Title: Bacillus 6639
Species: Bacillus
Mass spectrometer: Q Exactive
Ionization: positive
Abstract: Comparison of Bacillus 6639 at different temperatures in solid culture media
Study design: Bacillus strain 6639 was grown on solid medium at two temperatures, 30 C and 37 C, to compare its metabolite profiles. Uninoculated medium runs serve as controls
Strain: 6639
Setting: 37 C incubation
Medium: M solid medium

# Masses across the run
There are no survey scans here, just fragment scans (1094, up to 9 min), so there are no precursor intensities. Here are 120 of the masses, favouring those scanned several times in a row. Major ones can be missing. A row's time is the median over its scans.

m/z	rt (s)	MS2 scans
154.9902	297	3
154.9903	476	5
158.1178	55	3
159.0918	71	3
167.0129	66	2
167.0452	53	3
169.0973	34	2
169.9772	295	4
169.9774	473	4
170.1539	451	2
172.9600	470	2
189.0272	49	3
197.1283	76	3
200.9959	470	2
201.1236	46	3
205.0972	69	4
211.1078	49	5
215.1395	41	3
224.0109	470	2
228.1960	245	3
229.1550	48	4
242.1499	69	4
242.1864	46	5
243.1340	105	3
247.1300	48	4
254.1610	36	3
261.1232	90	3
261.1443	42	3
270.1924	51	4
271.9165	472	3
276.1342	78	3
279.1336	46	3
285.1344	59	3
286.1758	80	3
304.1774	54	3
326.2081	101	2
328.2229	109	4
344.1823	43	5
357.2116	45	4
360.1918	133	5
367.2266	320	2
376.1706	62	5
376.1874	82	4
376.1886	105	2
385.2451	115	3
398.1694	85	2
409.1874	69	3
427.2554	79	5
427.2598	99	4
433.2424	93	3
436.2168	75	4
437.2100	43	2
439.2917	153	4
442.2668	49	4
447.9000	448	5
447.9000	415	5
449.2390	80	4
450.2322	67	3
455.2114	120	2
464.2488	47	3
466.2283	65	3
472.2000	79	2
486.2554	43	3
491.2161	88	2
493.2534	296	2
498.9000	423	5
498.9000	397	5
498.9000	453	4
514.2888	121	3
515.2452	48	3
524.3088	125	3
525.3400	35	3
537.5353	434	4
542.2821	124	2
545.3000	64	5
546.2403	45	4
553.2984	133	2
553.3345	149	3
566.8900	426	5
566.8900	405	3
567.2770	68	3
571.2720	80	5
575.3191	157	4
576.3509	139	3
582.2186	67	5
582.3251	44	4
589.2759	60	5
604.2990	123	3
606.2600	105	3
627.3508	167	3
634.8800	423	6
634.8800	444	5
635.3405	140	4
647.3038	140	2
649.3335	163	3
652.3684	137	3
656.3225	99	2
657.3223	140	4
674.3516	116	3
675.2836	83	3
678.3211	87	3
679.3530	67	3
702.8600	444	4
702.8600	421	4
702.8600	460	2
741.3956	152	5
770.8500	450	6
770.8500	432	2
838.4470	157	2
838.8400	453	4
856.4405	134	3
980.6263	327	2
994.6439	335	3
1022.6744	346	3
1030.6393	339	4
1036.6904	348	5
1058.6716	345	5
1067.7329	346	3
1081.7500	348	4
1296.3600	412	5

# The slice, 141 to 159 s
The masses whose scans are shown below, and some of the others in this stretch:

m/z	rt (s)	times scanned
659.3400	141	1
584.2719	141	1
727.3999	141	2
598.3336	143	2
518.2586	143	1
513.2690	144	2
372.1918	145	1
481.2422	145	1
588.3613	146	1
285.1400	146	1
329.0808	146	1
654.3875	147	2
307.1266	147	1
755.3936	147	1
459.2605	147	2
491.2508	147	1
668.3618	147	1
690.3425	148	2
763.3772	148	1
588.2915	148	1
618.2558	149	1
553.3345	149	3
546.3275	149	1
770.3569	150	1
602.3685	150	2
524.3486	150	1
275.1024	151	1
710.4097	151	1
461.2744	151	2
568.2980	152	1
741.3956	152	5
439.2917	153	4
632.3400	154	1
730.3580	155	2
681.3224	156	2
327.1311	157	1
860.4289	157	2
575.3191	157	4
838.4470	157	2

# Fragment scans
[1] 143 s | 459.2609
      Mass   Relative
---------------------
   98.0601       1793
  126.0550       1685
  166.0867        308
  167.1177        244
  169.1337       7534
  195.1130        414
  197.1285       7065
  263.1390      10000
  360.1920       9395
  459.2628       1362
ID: Ion C24H35N4O5+, likely [M+H]+ of C24H34N4O5; structure open. (p = 1.00).
Annotated peaks:
  459.2628 C24H35N4O5+ (precursor)
  360.1920 C19H26N3O4+
  263.1390 C14H19N2O3+
  197.1285 C10H17N2O2+
  195.1130 C10H15N2O2+
  169.1337 C9H17N2O+
  126.0550 C6H8NO2+
  98.0601 C5H8NO+
Structure candidates for C24H34N4O5 [M+H]+, most likely first:
  21% CC(C)C(N)C(=O)N1CCCC1C(=O)N1CCCC1C(=O)NC(Cc1ccccc1)C(=O)O (in silico)
  79% none of these

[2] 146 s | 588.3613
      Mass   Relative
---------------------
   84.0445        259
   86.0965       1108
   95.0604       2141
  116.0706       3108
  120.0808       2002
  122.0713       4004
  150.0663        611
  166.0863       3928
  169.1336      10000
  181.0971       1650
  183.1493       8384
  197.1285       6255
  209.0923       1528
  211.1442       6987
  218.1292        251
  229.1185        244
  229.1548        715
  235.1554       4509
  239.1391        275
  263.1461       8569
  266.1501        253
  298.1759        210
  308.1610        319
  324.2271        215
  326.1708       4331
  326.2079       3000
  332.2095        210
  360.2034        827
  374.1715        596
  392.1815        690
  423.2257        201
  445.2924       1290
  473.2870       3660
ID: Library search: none. No confident formula. By mass alone: 169.1336 C9H17N2O+, 122.0713 C6H8N3+, 120.0808 C8H10N+, 116.0706 C5H10NO2+, 95.0604 C5H7N2+, 86.0965 C5H12N+. Possible markers: 120.0808 (phenylalanine immonium).

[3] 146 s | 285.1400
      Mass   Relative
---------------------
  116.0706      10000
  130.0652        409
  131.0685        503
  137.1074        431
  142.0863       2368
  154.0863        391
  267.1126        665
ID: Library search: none. No confident formula. By mass alone: 142.0863 C7H12NO2+.

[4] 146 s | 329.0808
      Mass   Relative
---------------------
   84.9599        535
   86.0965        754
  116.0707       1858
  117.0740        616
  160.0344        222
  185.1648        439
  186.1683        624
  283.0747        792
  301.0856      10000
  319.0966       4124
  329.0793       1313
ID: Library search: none. No confident formula. Mass differences fit CO to 301.0856. By mass alone: 116.0707 C5H10NO2+, 86.0965 C5H12N+.

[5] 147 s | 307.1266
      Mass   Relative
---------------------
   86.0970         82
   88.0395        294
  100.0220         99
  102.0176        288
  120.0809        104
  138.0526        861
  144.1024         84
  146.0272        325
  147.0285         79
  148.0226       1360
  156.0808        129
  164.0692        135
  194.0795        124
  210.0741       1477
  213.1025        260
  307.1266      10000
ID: Ion formula probably C13H20N2NaO5+. (p = 0.84).
Annotated peaks:
  307.1266 C13H20N2NaO5+ (precursor)
  213.1025 C13H13N2O+
  210.0741 C8H13NNaO4+
  194.0795 C8H13NNaO3+
  164.0692 C7H11NNaO2+
  156.0808 C11H10N+
  148.0226 C2H7NNaO5+
  144.1024 C7H14NO2+
  138.0526 C5H9NNaO2+
  120.0809 C8H10N+
  102.0176 C3H4NO3+
  88.0395 C3H6NO2+
  86.0970 C5H12N+

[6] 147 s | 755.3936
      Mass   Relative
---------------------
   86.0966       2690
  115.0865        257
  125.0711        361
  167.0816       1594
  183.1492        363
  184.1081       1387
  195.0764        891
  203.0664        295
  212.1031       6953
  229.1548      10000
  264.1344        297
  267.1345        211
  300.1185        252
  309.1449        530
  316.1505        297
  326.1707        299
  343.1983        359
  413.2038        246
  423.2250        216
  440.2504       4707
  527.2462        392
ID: Ion C33H55N8O12+, likely [M+H]+ of C33H54N8O12; structure open. (p = 0.95).
Annotated peaks:
  229.1548 C11H21N2O3+
  212.1031 C9H14N3O3+
  195.0764 C9H11N2O3+
  184.1081 C8H14N3O2+
  167.0816 C8H11N2O2+
  86.0966 C5H12N+

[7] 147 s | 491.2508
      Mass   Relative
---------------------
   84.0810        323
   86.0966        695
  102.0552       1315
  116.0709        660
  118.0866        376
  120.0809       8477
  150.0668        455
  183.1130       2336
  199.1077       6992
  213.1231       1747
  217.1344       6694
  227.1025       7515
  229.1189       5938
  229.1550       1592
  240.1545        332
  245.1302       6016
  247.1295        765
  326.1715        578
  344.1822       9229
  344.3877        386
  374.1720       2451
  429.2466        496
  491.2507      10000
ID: Ion C24H35N4O7+, likely [M+H]+ of C24H34N4O7; structure open. (p = 0.99). Likely class: Polypeptides.
Annotated peaks:
  491.2507 C24H35N4O7+ (precursor)
  374.1720 C19H24N3O5+
  344.1822 C15H26N3O6+
  326.1715 C15H24N3O5+
  247.1295 C10H19N2O5+
  229.1550 C11H21N2O3+
  229.1189 C10H17N2O4+
  227.1025 C10H15N2O4+
  217.1344 C13H17N2O+
  213.1231 C10H17N2O3+
  199.1077 C9H15N2O3+
  183.1130 C9H15N2O2+
  150.0668 C7H8N3O+
  120.0809 C8H10N+
  118.0866 C5H12NO2+
  116.0709 C5H10NO2+
  102.0552 C4H8NO2+
  86.0966 C5H12N+
Structure candidates for C24H34N4O7 [M+H]+, most likely first:
  23% CC(C)C(NC(=O)C(CCC(=O)O)NC(=O)C1CCCN1C(=O)C(N)Cc1ccccc1)C(=O)O (in silico)
  77% none of these

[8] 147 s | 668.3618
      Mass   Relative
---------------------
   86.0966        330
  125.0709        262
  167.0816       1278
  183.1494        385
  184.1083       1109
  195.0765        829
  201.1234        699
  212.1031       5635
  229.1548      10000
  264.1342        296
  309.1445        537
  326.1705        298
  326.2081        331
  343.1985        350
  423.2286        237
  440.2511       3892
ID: Ion C30H50N7O10+, likely [M+H]+ of C30H49N7O10; structure open. (p = 0.98). Likely class: Peptidomimetics.
Annotated peaks:
  229.1548 C11H21N2O3+
  212.1031 C9H14N3O3+
  201.1234 C9H17N2O3+
  195.0765 C9H11N2O3+
  184.1083 C8H14N3O2+
  167.0816 C8H11N2O2+

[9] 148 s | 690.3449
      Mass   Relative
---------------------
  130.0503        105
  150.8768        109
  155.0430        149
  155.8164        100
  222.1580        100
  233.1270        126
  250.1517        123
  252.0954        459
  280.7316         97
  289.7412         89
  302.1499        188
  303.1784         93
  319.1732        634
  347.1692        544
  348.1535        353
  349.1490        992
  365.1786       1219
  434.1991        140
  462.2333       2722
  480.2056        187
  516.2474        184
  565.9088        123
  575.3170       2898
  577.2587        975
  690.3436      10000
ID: Appears at about the same time as scan 8, and together they fit one molecule, C30H49N7O10, as [M+H]+ there and [M+Na]+ here. So this ion is probably C30H49N7NaO10+.
Annotated peaks:
  690.3436 C30H49N7NaO10+ (precursor)
  577.2587 C24H38N6NaO9+
  302.1499 C16H20N3O3+
  252.0954 C9H15N3NaO4+
  233.1270 C11H18N2NaO2+
  155.0430 C4H8N2NaO3+

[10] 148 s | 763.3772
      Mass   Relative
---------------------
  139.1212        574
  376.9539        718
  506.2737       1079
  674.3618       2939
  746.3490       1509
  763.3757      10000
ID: Ion formula probably C36H52N8NaO9+. This scan alone may not settle the call. (p = 0.68).
Annotated peaks:
  763.3757 C36H52N8NaO9+ (precursor)
  746.3490 C36H49N7NaO9+
  674.3618 C34H49N7NaO6+
  139.1212 C6H16N2Na+
Structure candidates for C36H52N8O9 [M+Na]+, most likely first:
  21% CCC(C)C(NC(=O)C1CCCN1C(=O)CNC(=O)C1CCCN1C(=O)C(N)Cc1ccccc1)C(=O)N1CCCC1C(=O)NC(CC(N)=O)C(=O)O
  79% none of these

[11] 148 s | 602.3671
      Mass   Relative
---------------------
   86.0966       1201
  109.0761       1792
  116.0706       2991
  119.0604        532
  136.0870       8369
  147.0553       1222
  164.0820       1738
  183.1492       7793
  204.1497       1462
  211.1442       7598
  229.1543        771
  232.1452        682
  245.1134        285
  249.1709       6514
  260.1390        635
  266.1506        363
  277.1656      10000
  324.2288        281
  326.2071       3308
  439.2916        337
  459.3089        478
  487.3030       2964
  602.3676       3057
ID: Ion C30H48N7O6+, likely [M+H]+ of C30H47N7O6; structure open. This scan alone may not settle the call. (p = 0.89).
Annotated peaks:
  602.3676 C30H48N7O6+ (precursor)
  487.3030 C25H39N6O4+
  326.2071 C16H28N3O4+
  260.1390 C14H18N3O2+
  232.1452 C13H18N3O+
  229.1543 C11H21N2O3+
  211.1442 C11H19N2O2+
  204.1497 C12H18N3+
  183.1492 C10H19N2O+
  164.0820 C8H10N3O+
  147.0553 C8H7N2O+
  136.0870 C7H10N3+
  119.0604 C7H7N2+
  116.0706 C5H10NO2+
  109.0761 C6H9N2+
  86.0966 C5H12N+

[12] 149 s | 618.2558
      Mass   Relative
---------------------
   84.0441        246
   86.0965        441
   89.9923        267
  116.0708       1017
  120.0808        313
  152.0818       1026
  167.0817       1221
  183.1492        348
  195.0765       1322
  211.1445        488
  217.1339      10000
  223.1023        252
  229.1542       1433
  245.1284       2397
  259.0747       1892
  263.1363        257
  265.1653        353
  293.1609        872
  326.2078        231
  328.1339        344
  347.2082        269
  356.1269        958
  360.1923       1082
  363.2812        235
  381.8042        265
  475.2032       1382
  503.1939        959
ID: Ion C29H40N5O8S+, likely [M+H]+ of C29H39N5O8S; structure open. (p = 0.95).
Annotated peaks:
  356.1269 C15H22N3O5S+
  245.1284 C14H17N2O2+
  229.1542 C11H21N2O3+
  217.1339 C13H17N2O+
  211.1445 C11H19N2O2+
  195.0765 C9H11N2O3+
  167.0817 C8H11N2O2+
  152.0818 C7H10N3O+
  116.0708 C5H10NO2+
  86.0965 C5H12N+
Structure candidates for C29H39N5O8S [M+H]+, most likely first:
  14% CS(=O)CCC(NC(=O)C1CCC(=O)N1)C(=O)N1CCCC1C(=O)NC(Cc1ccccc1)C(=O)N1CCCC1C(=O)O (in silico)
  86% none of these

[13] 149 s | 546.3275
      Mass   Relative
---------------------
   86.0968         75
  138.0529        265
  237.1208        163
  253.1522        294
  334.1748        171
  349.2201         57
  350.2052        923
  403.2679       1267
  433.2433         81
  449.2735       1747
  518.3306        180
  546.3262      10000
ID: Ion C26H45N5NaO6+, likely [M+Na]+ of C26H45N5O6; structure open. (p = 1.00).
Annotated peaks:
  546.3262 C26H45N5NaO6+ (precursor)
  518.3306 C25H45N5NaO5+
  449.2735 C21H38N4NaO5+
  403.2679 C20H36N4NaO3+
  253.1522 C11H22N2NaO3+
  237.1208 C10H18N2NaO3+
  138.0529 C5H9NNaO2+
  86.0968 C5H12N+
Structure candidates for C26H45N5O6 [M+Na]+, most likely first:
  13% CCC(C)C(N)C(=O)NC(C(=O)N1CCCC1C(=O)NC(C(=O)N1CCCC1C(=O)O)C(C)C)C(C)C (in silico)
  9% CC(C)CC(NC(=O)C(N)C(C)C)C(=O)N1CCCC1C(=O)NC(C(=O)N1CCCC1C(=O)O)C(C)C
  5% CC(C)CC(N)C(=O)NC(C(=O)N1CCCC1C(=O)NC(C(=O)N1CCCC1C(=O)O)C(C)C)C(C)C (in silico)
  73% none of these

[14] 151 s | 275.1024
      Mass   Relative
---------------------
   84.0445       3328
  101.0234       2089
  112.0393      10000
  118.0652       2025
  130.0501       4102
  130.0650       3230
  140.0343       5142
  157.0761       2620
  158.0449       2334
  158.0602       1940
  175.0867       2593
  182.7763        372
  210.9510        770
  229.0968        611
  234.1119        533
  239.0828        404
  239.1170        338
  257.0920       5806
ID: Ion C14H15N2O4+, likely [M+H]+ of C14H14N2O4; structure open. (p = 0.99).
Annotated peaks:
  257.0920 C14H13N2O3+
  239.0828 C14H11N2O2+
  229.0968 C13H13N2O2+
  175.0867 C10H11N2O+
  158.0602 C10H8NO+
  158.0449 C6H8NO4+
  157.0761 C10H9N2+
  140.0343 C6H6NO3+
  130.0650 C9H8N+
  130.0501 C5H8NO3+
  118.0652 C8H8N+
  112.0393 C5H6NO2+
  101.0234 C4H5O3+
  84.0445 C4H6NO+
Structure candidates for C14H14N2O4 [M+H]+, most likely first:
  22% O=C(O)CCC(=O)NCC(=O)c1c[nH]c2ccccc12 (in silico)
  78% none of these

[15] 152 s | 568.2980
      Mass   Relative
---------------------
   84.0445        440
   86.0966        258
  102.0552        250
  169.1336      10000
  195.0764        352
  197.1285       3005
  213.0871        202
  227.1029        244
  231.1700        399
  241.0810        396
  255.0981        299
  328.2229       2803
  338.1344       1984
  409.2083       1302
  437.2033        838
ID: Ion C26H42N5O9+, likely [M+H]+ of C26H41N5O9; structure open. (p = 0.98). Likely class: Polypeptides.
Annotated peaks:
  437.2033 C20H29N4O7+
  409.2083 C19H29N4O6+
  338.1344 C15H20N3O6+
  328.2229 C16H30N3O4+
  197.1285 C10H17N2O2+
  169.1336 C9H17N2O+
  84.0445 C4H6NO+
Structure candidates for C26H41N5O9 [M+H]+, most likely first:
  8% CC(C)CC(NC(=O)C(NC(=O)C1CCCN1C(=O)C(CCC(=O)O)NC(=O)C1CCC(=O)N1)C(C)C)C(=O)O (in silico)
  3% CCC(C)C(NC(=O)C(NC(=O)C1CCCN1C(=O)C(CCC(=O)O)NC(=O)C1CCC(=O)N1)C(C)C)C(=O)O (in silico)
  89% none of these

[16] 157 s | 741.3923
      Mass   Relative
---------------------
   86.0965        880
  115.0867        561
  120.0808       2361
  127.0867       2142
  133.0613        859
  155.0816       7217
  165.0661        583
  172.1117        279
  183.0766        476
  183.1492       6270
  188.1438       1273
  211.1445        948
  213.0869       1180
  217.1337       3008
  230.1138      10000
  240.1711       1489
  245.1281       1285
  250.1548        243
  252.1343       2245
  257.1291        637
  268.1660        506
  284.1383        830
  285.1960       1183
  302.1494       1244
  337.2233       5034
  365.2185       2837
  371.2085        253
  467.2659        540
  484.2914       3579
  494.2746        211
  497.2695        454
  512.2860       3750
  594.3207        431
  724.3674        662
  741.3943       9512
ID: Ion C36H53N8O9+, likely [M+H]+ of C36H52N8O9; structure open. (p = 0.85).
Annotated peaks:
  741.3943 C36H53N8O9+ (precursor)
  724.3674 C36H50N7O9+
  302.1494 C16H20N3O3+
  285.1960 C18H25N2O+
  268.1660 C13H22N3O3+
  257.1291 C15H17N2O2+
  252.1343 C12H18N3O3+
  245.1281 C14H17N2O2+
  240.1711 C12H22N3O2+
  230.1138 C9H16N3O4+
  217.1337 C13H17N2O+
  213.0869 C9H13N2O4+
  211.1445 C11H19N2O2+
  188.1438 C13H18N+
  183.1492 C10H19N2O+
  183.0766 C8H11N2O3+
  165.0661 C8H9N2O2+
  155.0816 C7H11N2O2+
  133.0613 C4H9N2O3+
  127.0867 C6H11N2O+
  120.0808 C8H10N+
  115.0867 C5H11N2O+
  86.0965 C5H12N+
Structure candidates for C36H52N8O9 [M+H]+, most likely first:
  47% CCC(C)C(NC(=O)C1CCCN1C(=O)CNC(=O)C1CCCN1C(=O)C(N)Cc1ccccc1)C(=O)N1CCCC1C(=O)NC(CC(N)=O)C(=O)O
  53% none of these

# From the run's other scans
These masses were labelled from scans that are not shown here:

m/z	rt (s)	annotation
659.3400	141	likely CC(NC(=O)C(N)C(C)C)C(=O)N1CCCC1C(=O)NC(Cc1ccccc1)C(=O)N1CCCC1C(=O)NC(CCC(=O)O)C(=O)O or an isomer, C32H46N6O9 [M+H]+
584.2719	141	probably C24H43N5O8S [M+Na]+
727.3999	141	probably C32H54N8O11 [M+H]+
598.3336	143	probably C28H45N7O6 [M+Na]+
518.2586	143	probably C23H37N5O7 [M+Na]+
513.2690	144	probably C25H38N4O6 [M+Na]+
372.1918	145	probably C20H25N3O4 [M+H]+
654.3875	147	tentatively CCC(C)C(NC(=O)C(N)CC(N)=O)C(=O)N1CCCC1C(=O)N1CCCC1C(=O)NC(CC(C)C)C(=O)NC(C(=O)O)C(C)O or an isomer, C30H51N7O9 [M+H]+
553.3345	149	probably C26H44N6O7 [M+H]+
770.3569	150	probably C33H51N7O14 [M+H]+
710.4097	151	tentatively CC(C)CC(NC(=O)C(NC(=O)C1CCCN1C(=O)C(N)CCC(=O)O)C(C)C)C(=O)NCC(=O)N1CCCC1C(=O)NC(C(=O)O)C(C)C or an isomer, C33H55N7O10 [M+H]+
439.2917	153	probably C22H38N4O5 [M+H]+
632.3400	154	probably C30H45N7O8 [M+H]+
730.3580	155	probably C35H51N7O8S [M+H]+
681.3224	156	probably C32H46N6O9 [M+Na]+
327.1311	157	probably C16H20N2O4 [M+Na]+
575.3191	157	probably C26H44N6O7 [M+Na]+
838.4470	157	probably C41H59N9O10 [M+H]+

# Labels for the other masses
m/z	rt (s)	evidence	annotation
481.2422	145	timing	probably [M+Na]+ of the molecule that gives 459.2605 (C24H34N4O5)
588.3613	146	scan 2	no label
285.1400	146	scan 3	no label
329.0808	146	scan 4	no label
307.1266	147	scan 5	tentatively C13H20N2NaO5+
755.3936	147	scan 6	probably C33H54N8O12 [M+H]+
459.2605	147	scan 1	probably C24H34N4O5 [M+H]+
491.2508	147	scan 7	probably C24H34N4O7 [M+H]+
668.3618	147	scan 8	probably C30H49N7O10 [M+H]+
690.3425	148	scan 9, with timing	probably [M+Na]+ of the molecule that gives 668.3618 (C30H49N7O10)
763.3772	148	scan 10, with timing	probably [M+Na]+ of the molecule that gives 741.3956 (C36H52N8O9)
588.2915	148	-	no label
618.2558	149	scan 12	probably C29H39N5O8S [M+H]+
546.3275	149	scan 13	probably C26H45N5O6 [M+Na]+
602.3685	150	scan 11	probably C30H47N7O6 [M+H]+
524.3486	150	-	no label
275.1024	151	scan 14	probably C14H14N2O4 [M+H]+
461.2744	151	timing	probably [M+Na]+ of the molecule that gives 439.2917 (C22H38N4O5)
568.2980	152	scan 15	probably C26H41N5O9 [M+H]+
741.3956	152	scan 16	probably C36H52N8O9 [M+H]+
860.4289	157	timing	probably [M+Na]+ of the molecule that gives 838.4470 (C41H59N9O10)

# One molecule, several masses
- At 147 s, 2 masses probably come from one molecule, C24H34N4O5: 459.2605 [M+H]+ and 481.2422 [M+Na]+.
- At 147 s, 2 masses probably come from one molecule, C30H49N7O10: 668.3618 [M+H]+ and 690.3425 [M+Na]+.
- At 152 s, 2 masses probably come from one molecule, C36H52N8O9: 741.3956 [M+H]+ and 763.3772 [M+Na]+.
- At 153 s, 2 masses probably come from one molecule, C22H38N4O5: 439.2917 [M+H]+ and 461.2744 [M+Na]+.
- At 157 s, 2 masses probably come from one molecule, C41H59N9O10: 838.4470 [M+H]+ and 860.4289 [M+Na]+.